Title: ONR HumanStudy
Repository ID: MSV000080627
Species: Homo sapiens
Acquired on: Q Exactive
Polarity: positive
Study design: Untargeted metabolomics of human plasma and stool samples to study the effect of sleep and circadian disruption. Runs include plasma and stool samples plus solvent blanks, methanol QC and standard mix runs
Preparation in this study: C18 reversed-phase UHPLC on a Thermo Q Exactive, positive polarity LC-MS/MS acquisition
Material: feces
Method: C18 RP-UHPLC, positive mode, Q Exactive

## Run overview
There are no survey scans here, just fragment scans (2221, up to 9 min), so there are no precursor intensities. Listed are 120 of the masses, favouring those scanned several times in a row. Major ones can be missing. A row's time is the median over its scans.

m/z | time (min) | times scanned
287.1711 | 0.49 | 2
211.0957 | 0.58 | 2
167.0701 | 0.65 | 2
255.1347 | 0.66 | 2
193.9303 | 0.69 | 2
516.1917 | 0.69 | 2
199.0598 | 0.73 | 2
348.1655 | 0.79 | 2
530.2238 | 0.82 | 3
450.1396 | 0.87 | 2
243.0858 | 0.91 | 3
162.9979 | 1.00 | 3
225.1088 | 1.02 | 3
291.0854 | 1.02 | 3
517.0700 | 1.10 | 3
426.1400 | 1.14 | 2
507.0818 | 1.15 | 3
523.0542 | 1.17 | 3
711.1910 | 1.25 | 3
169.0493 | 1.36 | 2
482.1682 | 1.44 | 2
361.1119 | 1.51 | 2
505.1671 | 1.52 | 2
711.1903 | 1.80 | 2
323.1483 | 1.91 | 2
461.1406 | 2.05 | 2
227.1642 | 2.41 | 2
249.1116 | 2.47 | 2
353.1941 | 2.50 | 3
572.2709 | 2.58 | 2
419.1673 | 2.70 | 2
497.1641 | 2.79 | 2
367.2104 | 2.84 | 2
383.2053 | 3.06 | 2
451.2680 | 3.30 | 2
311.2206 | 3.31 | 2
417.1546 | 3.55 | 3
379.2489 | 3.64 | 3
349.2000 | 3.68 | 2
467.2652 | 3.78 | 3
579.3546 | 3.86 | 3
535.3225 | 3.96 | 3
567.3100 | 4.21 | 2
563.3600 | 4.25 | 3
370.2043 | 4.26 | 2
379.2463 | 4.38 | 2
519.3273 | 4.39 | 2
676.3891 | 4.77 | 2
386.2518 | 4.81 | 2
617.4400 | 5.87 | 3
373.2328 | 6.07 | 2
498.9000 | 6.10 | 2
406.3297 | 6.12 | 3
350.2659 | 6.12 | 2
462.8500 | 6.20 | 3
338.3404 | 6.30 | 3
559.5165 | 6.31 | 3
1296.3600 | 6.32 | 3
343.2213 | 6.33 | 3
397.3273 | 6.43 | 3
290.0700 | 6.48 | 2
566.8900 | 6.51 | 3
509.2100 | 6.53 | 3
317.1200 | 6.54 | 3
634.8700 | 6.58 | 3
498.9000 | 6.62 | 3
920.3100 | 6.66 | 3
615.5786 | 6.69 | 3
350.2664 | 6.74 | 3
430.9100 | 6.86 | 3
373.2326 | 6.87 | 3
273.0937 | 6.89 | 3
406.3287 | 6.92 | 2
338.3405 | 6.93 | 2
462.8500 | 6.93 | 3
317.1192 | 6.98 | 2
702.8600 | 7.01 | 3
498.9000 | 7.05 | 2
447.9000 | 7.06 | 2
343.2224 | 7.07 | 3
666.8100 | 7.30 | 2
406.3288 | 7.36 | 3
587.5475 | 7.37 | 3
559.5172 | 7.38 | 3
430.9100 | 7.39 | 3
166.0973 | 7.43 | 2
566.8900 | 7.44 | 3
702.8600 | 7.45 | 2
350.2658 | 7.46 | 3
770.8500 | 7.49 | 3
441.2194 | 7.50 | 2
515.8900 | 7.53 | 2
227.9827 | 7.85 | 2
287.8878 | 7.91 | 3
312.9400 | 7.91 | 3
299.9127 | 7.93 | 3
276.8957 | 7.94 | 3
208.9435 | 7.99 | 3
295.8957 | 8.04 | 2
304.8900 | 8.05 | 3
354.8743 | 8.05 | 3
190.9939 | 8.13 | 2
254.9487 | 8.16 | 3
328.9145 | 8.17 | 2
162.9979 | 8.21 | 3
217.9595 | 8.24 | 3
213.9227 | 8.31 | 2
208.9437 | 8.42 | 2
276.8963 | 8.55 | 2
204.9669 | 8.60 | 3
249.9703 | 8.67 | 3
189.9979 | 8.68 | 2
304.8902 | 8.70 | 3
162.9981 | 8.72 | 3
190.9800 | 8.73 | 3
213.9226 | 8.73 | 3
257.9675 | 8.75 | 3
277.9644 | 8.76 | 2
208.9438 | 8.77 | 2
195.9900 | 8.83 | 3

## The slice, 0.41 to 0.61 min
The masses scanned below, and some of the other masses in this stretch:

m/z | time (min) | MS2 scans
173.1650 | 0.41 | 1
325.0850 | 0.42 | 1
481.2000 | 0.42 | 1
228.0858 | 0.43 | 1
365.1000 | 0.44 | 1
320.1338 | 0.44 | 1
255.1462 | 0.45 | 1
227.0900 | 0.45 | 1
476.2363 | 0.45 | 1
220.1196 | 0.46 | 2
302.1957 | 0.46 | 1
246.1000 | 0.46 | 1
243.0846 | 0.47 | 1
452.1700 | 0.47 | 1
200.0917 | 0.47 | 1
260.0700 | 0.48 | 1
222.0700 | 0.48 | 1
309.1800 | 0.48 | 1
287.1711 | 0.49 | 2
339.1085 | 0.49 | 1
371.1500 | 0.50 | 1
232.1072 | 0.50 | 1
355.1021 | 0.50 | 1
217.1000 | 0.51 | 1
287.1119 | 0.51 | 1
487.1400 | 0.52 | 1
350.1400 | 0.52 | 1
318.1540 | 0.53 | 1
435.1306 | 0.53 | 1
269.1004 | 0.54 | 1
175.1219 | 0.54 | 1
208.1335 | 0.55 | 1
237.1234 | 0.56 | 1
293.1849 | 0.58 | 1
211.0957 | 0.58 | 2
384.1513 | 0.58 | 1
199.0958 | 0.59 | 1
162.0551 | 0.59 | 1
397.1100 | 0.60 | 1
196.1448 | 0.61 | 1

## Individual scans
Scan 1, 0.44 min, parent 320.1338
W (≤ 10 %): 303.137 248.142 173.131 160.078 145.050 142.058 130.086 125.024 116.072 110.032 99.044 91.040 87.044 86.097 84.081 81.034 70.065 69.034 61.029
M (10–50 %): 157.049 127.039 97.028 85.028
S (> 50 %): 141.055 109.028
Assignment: C13H22NO8+; most likely C13H18O8 as [M+NH4]+. No structure assigned. Confidence 0.98. Likely class: Organooxygen compounds.
Chance of each structure for C13H18O8 [M+NH4]+: Methoxybenzenediol + O-Hex, COc1cc(O)ccc1OC1OC(CO)C(O)C(O)C1O 0.26 | COc1cc(O)cc(OC2OC(CO)C(O)C(O)C2O)c1 0.13 | Tachioside, COc1cc(OC2OC(CO)C(O)C(O)C2O)ccc1O 0.12 | COc1ccc(O)c(OC2OC(CO)C(O)C(O)C2O)c1 0.07 | COc1c(O)cccc1OC1OC(CO)C(O)C(O)C1O 0.06 | other 0.36
Annotated peaks: 157.049 C7H9O4+ | 145.050 C6H9O4+ | 141.055 C7H9O3+ | 127.039 C6H7O3+ | 125.024 C6H5O3+ | 109.028 C6H5O2+ | 99.044 C5H7O2+ | 97.028 C5H5O2+ | 85.028 C4H5O2+ | 69.034 C4H5O+

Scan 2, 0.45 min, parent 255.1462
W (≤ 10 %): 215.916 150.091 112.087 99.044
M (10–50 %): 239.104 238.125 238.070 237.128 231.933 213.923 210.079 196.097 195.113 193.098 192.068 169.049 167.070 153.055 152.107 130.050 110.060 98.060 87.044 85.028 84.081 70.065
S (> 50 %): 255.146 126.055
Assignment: Fragments with one fitting formula: 130.050 C5H8NO3+, 84.081 C5H10N+, 70.065 C4H8N+. Possible markers: 84.081 (lysine or pipecolate immonium), 70.065 (proline immonium). No confident formula. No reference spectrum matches.

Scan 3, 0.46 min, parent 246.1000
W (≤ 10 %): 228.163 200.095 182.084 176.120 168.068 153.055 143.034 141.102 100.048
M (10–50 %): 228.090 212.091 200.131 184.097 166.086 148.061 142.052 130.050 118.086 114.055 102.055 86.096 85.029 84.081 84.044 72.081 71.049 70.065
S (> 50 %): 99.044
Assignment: Neutral losses: H2O to 228.090. Fragments with one fitting formula: 118.086 C5H12NO2+, 114.055 C5H8NO2+, 102.055 C4H8NO2+, 86.096 C5H12N+, 85.029 C4H5O2+, 84.081 C5H10N+, 84.044 C4H6NO+, 72.081 C4H10N+, 70.065 C4H8N+. Possible markers: 84.044 (glutamate or glutamine fragment). No confident formula. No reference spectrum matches.

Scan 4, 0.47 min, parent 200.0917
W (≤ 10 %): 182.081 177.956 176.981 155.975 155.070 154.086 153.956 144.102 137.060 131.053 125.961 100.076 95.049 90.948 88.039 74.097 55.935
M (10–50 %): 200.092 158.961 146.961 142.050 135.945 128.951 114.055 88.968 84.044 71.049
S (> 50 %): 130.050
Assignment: Composition C9H14NO4+; not identified further. Confidence 0.99.
Chance of each structure for C9H13NO4 [M+H]+: 5-oxo-1-(3-oxobutyl)pyrrolidine-2-carboxylic acid, CC(=O)CCN1C(=O)CCC1C(=O)O 0.24 | 1-butanoyl-5-oxopyrrolidine-2-carboxylic acid, CCCC(=O)N1C(=O)CCC1C(=O)O 0.04 | O=C1CCC(C(=O)OCC=CCO)N1 (in silico) 0.03 | other 0.69
Annotated peaks: 200.092 precursor | 182.081 C9H12NO3+ | 155.070 C8H11O3+ | 154.086 C8H12NO2+ | 144.102 C7H14NO2+ | 142.050 C6H8NO3+ | 137.060 C8H9O2+ | 130.050 C5H8NO3+ | 114.055 C5H8NO2+ | 100.076 C5H10NO+ | 95.049 C6H7O+ | 88.039 C3H6NO2+ | 84.044 C4H6NO+ | 71.049 C4H7O+

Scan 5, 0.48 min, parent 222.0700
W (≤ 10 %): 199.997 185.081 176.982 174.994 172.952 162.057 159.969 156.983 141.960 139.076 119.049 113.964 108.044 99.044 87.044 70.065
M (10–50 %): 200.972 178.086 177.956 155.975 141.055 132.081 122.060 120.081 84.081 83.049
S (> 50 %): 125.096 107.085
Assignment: Fragments with one fitting formula: 132.081 C9H10N+, 120.081 C8H10N+, 107.085 C8H11+, 70.065 C4H8N+. Possible markers: 120.081 (phenylalanine immonium). No confident formula. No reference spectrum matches.

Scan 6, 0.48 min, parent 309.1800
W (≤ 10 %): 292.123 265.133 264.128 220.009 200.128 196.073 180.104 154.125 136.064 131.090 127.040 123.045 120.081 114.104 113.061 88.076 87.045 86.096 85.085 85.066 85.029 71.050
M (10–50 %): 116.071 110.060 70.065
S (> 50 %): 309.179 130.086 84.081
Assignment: Best ion formula, uncertain: C16H25N2O4+. Confidence 0.81.
Annotated peaks: 309.179 precursor | 200.128 C10H18NO3+ | 130.086 C6H12NO2+ | 123.045 C7H7O2+ | 120.081 C8H10N+ | 116.071 C5H10NO2+ | 113.061 C6H9O2+ | 110.060 C6H8NO+ | 88.076 C4H10NO+ | 87.045 C4H7O2+ | 86.096 C5H12N+ | 85.066 C5H9O+ | 85.029 C4H5O2+ | 84.081 C5H10N+ | 71.050 C4H7O+ | 70.065 C4H8N+

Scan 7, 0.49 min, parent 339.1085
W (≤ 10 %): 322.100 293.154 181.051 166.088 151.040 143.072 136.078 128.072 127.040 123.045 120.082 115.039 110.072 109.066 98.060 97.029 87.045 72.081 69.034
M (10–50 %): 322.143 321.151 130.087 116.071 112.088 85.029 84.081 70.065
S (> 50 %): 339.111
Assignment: Fragments with one fitting formula: 128.072 C6H10NO2+, 120.082 C8H10N+, 116.071 C5H10NO2+, 115.039 C5H7O3+, 109.066 C7H9O+, 97.029 C5H5O2+, 87.045 C4H7O2+, 85.029 C4H5O2+, 84.081 C5H10N+, 72.081 C4H10N+, 70.065 C4H8N+. Possible markers: 120.082 (phenylalanine immonium), 84.081 (lysine or pipecolate immonium), 70.065 (proline immonium). Formula candidates: C17H15N4O4+, score 0.19. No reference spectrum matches.

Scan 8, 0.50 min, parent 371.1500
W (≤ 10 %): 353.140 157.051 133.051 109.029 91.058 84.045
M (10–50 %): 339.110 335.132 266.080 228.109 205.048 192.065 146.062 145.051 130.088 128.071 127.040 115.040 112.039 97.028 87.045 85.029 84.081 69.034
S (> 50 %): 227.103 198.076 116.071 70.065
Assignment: Fragments with one fitting formula: 116.071 C5H10NO2+, 112.039 C5H6NO2+, 87.045 C4H7O2+, 85.029 C4H5O2+, 84.081 C5H10N+, 84.045 C4H6NO+, 70.065 C4H8N+. Possible markers: 84.081 (lysine or pipecolate immonium), 70.065 (proline immonium). No confident formula. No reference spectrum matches.

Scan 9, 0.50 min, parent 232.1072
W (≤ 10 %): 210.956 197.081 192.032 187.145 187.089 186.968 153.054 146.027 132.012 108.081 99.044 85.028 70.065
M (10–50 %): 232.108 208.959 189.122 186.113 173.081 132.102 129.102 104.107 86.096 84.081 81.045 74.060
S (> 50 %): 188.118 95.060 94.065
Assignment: Best ion formula, uncertain: C12H14N3O2+. The call may need more than this one scan. Confidence 0.60.
Annotated peaks: 232.108 precursor | 188.118 C11H14N3+ | 108.081 C7H10N+ | 99.044 C5H7O2+ | 95.060 C5H7N2+ | 94.065 C6H8N+ | 85.028 C4H5O2+ | 84.081 C5H10N+ | 81.045 C4H5N2+ | 74.060 C3H8NO+ | 70.065 C4H8N+

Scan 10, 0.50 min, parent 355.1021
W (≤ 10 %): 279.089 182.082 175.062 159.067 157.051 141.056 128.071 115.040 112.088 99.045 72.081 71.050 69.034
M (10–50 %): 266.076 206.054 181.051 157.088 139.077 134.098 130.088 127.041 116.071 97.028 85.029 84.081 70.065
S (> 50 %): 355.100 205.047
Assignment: Fragments with one fitting formula: 116.071 C5H10NO2+, 85.029 C4H5O2+, 84.081 C5H10N+, 72.081 C4H10N+, 70.065 C4H8N+. Possible markers: 84.081 (lysine or pipecolate immonium), 70.065 (proline immonium). No confident formula. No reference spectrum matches.

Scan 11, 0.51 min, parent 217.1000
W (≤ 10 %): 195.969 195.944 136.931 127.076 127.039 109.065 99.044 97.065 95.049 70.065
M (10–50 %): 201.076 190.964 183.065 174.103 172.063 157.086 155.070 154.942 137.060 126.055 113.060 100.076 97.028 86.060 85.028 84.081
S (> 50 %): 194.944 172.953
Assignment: Fragments with one fitting formula: 86.060 C4H8NO+, 85.028 C4H5O2+, 84.081 C5H10N+, 70.065 C4H8N+. No confident formula. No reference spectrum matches.

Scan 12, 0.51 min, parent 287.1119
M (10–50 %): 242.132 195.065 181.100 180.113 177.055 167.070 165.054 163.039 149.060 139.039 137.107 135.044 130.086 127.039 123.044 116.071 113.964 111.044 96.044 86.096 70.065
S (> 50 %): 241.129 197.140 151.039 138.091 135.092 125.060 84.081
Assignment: Neutral losses: C6H10O5 to 125.060. Fragments with one fitting formula: 137.107 C8H13N2+, 116.071 C5H10NO2+, 86.096 C5H12N+, 84.081 C5H10N+, 70.065 C4H8N+. Possible markers: 86.096 (leucine or isoleucine immonium), 84.081 (lysine or pipecolate immonium), 70.065 (proline immonium). No confident formula. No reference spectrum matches.

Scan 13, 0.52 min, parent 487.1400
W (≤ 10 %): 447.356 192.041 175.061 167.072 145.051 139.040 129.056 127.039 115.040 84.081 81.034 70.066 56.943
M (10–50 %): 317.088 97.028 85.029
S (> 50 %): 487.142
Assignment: Fragments with one fitting formula: 85.029 C4H5O2+, 84.081 C5H10N+, 70.066 C4H8N+. Possible markers: 84.081 (lysine or pipecolate immonium), 70.066 (proline immonium). No confident formula. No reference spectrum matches.

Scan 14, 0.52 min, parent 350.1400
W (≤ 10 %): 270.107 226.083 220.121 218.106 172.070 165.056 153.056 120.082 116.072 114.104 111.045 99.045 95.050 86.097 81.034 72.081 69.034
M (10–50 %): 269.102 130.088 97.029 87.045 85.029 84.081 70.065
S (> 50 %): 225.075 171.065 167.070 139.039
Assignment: Fragments with one fitting formula: 130.088 C6H12NO2+, 116.072 C5H10NO2+, 97.029 C5H5O2+, 87.045 C4H7O2+, 86.097 C5H12N+, 85.029 C4H5O2+, 84.081 C5H10N+, 72.081 C4H10N+, 70.065 C4H8N+. Possible markers: 84.081 (lysine or pipecolate immonium), 70.065 (proline immonium). Formula candidates: C18H24NO4S+, score 0.11. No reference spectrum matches.

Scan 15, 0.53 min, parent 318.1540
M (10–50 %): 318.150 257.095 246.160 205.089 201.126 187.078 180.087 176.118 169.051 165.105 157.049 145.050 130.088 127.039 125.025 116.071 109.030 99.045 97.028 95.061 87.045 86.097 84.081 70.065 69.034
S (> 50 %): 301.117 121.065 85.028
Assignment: Composition C14H24NO7+; not identified further. Confidence 1.00.
Annotated peaks: 180.087 C6H14NO5+ | 157.049 C7H9O4+ | 145.050 C6H9O4+ | 127.039 C6H7O3+ | 121.065 C8H9O+ | 109.030 C6H5O2+ | 99.045 C5H7O2+ | 97.028 C5H5O2+ | 87.045 C4H7O2+ | 85.028 C4H5O2+ | 69.034 C4H5O+

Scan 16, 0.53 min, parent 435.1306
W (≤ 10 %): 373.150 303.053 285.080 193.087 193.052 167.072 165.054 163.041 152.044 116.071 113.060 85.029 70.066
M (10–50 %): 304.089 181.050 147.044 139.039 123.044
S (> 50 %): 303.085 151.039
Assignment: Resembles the [M+H]+ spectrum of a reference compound (OCC1OC(Oc2cc(O)c3c(c2)OC(c2ccc(O)c(O)c2)C(O)C3)C(O)C1O, m/z 423.1286); the precursor differs by +C. Formula C21H22O10, [M+H]+. Treat the relationship as a lead only.
Annotated peaks: 303.085 C16H15O6+ | 285.080 C9H17O10+ | 181.050 C9H9O4+ | 165.054 C9H9O3+ | 151.039 C8H7O3+ | 147.044 C9H7O2+ | 139.039 C7H7O3+ | 123.044 C7H7O2+

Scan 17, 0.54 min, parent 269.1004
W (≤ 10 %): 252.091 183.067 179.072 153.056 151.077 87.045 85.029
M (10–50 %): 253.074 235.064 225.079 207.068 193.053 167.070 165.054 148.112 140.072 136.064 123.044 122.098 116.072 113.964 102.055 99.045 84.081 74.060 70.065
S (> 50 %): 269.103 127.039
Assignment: Neutral losses: C6H10O4 to 123.044. Fragments with one fitting formula: 148.112 C10H14N+, 122.098 C8H12N+, 116.072 C5H10NO2+, 102.055 C4H8NO2+, 87.045 C4H7O2+, 85.029 C4H5O2+, 84.081 C5H10N+, 74.060 C3H8NO+, 70.065 C4H8N+. Possible markers: 84.081 (lysine or pipecolate immonium), 70.065 (proline immonium). No confident formula. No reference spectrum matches.

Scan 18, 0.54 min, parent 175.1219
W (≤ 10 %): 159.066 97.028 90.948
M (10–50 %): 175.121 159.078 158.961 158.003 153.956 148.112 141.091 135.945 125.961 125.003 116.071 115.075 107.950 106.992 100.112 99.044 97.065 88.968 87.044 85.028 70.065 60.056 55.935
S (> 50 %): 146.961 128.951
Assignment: Neutral losses: HCN to 148.112. Fragments with one fitting formula: 148.112 C10H14N+, 116.071 C5H10NO2+, 100.112 C6H14N+, 70.065 C4H8N+. Possible markers: 70.065 (proline immonium). No confident formula. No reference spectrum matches.

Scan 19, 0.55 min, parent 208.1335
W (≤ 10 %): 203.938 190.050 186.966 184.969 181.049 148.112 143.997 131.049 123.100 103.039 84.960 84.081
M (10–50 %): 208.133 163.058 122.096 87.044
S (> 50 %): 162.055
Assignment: Composition C12H18NO2+; not identified further. This scan alone may not settle the call. Much of the strong signal is not assigned to this ion.

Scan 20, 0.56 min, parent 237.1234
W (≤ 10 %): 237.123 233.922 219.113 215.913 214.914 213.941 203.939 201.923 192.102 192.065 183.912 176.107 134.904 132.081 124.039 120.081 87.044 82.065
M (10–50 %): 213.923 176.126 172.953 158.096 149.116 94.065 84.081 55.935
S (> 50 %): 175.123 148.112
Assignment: Composition C12H17N2O3+; not identified further. Confidence 1.00.
Chance of each structure for C12H18N2O4 [M+H-H2O]+: pyrraline, NC(CCCCn1c(C=O)ccc1CO)C(=O)O 0.25 | other 0.75
Annotated peaks: 237.123 precursor | 219.113 C12H15N2O2+ | 192.102 C11H14NO2+ | 192.065 C10H10NO3+ | 176.107 C11H14NO+ | 175.123 C11H15N2+ | 158.096 C11H12N+ | 148.112 C10H14N+ | 132.081 C9H10N+ | 124.039 C6H6NO2+ | 120.081 C8H10N+ | 94.065 C6H8N+ | 87.044 C4H7O2+ | 84.081 C5H10N+ | 82.065 C5H8N+

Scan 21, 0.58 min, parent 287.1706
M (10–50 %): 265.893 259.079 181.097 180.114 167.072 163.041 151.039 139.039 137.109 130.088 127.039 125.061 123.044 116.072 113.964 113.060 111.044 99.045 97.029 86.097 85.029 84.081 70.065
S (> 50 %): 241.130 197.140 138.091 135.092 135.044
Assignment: Neutral losses: C2H6O to 241.130. Fragments with one fitting formula: 125.061 C7H9O2+, 116.072 C5H10NO2+, 99.045 C5H7O2+, 86.097 C5H12N+, 85.029 C4H5O2+, 84.081 C5H10N+, 70.065 C4H8N+. Possible markers: 84.081 (lysine or pipecolate immonium), 70.065 (proline immonium). Formula candidates: C12H23N4O4+, score 0.14. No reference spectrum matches.

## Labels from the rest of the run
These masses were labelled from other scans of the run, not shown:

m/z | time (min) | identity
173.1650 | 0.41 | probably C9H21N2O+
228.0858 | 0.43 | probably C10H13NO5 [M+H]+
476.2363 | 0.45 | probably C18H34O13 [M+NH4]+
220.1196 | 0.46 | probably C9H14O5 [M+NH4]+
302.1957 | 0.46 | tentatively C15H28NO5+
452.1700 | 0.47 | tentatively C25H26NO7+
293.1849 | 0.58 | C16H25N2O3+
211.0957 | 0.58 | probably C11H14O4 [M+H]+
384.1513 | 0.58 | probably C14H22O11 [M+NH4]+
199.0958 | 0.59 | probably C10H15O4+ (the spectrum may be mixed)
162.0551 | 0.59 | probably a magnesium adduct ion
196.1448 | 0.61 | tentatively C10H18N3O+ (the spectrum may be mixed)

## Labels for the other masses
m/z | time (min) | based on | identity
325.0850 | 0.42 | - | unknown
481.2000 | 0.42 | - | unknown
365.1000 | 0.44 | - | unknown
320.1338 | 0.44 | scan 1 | probably C13H18O8 [M+NH4]+
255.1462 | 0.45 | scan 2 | unknown
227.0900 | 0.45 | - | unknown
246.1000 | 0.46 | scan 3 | unknown
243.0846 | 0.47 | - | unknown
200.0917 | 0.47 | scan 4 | C9H14NO4+
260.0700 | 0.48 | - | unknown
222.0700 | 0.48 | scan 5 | unknown
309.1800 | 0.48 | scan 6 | tentatively C16H25N2O4+
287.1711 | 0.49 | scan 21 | unknown
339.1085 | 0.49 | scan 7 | unknown
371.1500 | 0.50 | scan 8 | unknown
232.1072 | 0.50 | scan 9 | tentatively C12H14N3O2+
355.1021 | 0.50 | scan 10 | unknown
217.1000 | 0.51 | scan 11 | unknown
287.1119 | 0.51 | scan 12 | unknown
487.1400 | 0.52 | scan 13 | unknown
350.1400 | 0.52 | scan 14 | unknown
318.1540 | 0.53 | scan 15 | C14H24NO7+
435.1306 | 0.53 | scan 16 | probably C21H22O10 [M+H]+
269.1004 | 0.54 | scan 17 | unknown
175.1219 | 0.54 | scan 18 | unknown
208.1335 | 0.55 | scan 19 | probably C12H18NO2+ (the spectrum may be mixed)
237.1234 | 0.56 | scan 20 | C12H17N2O3+
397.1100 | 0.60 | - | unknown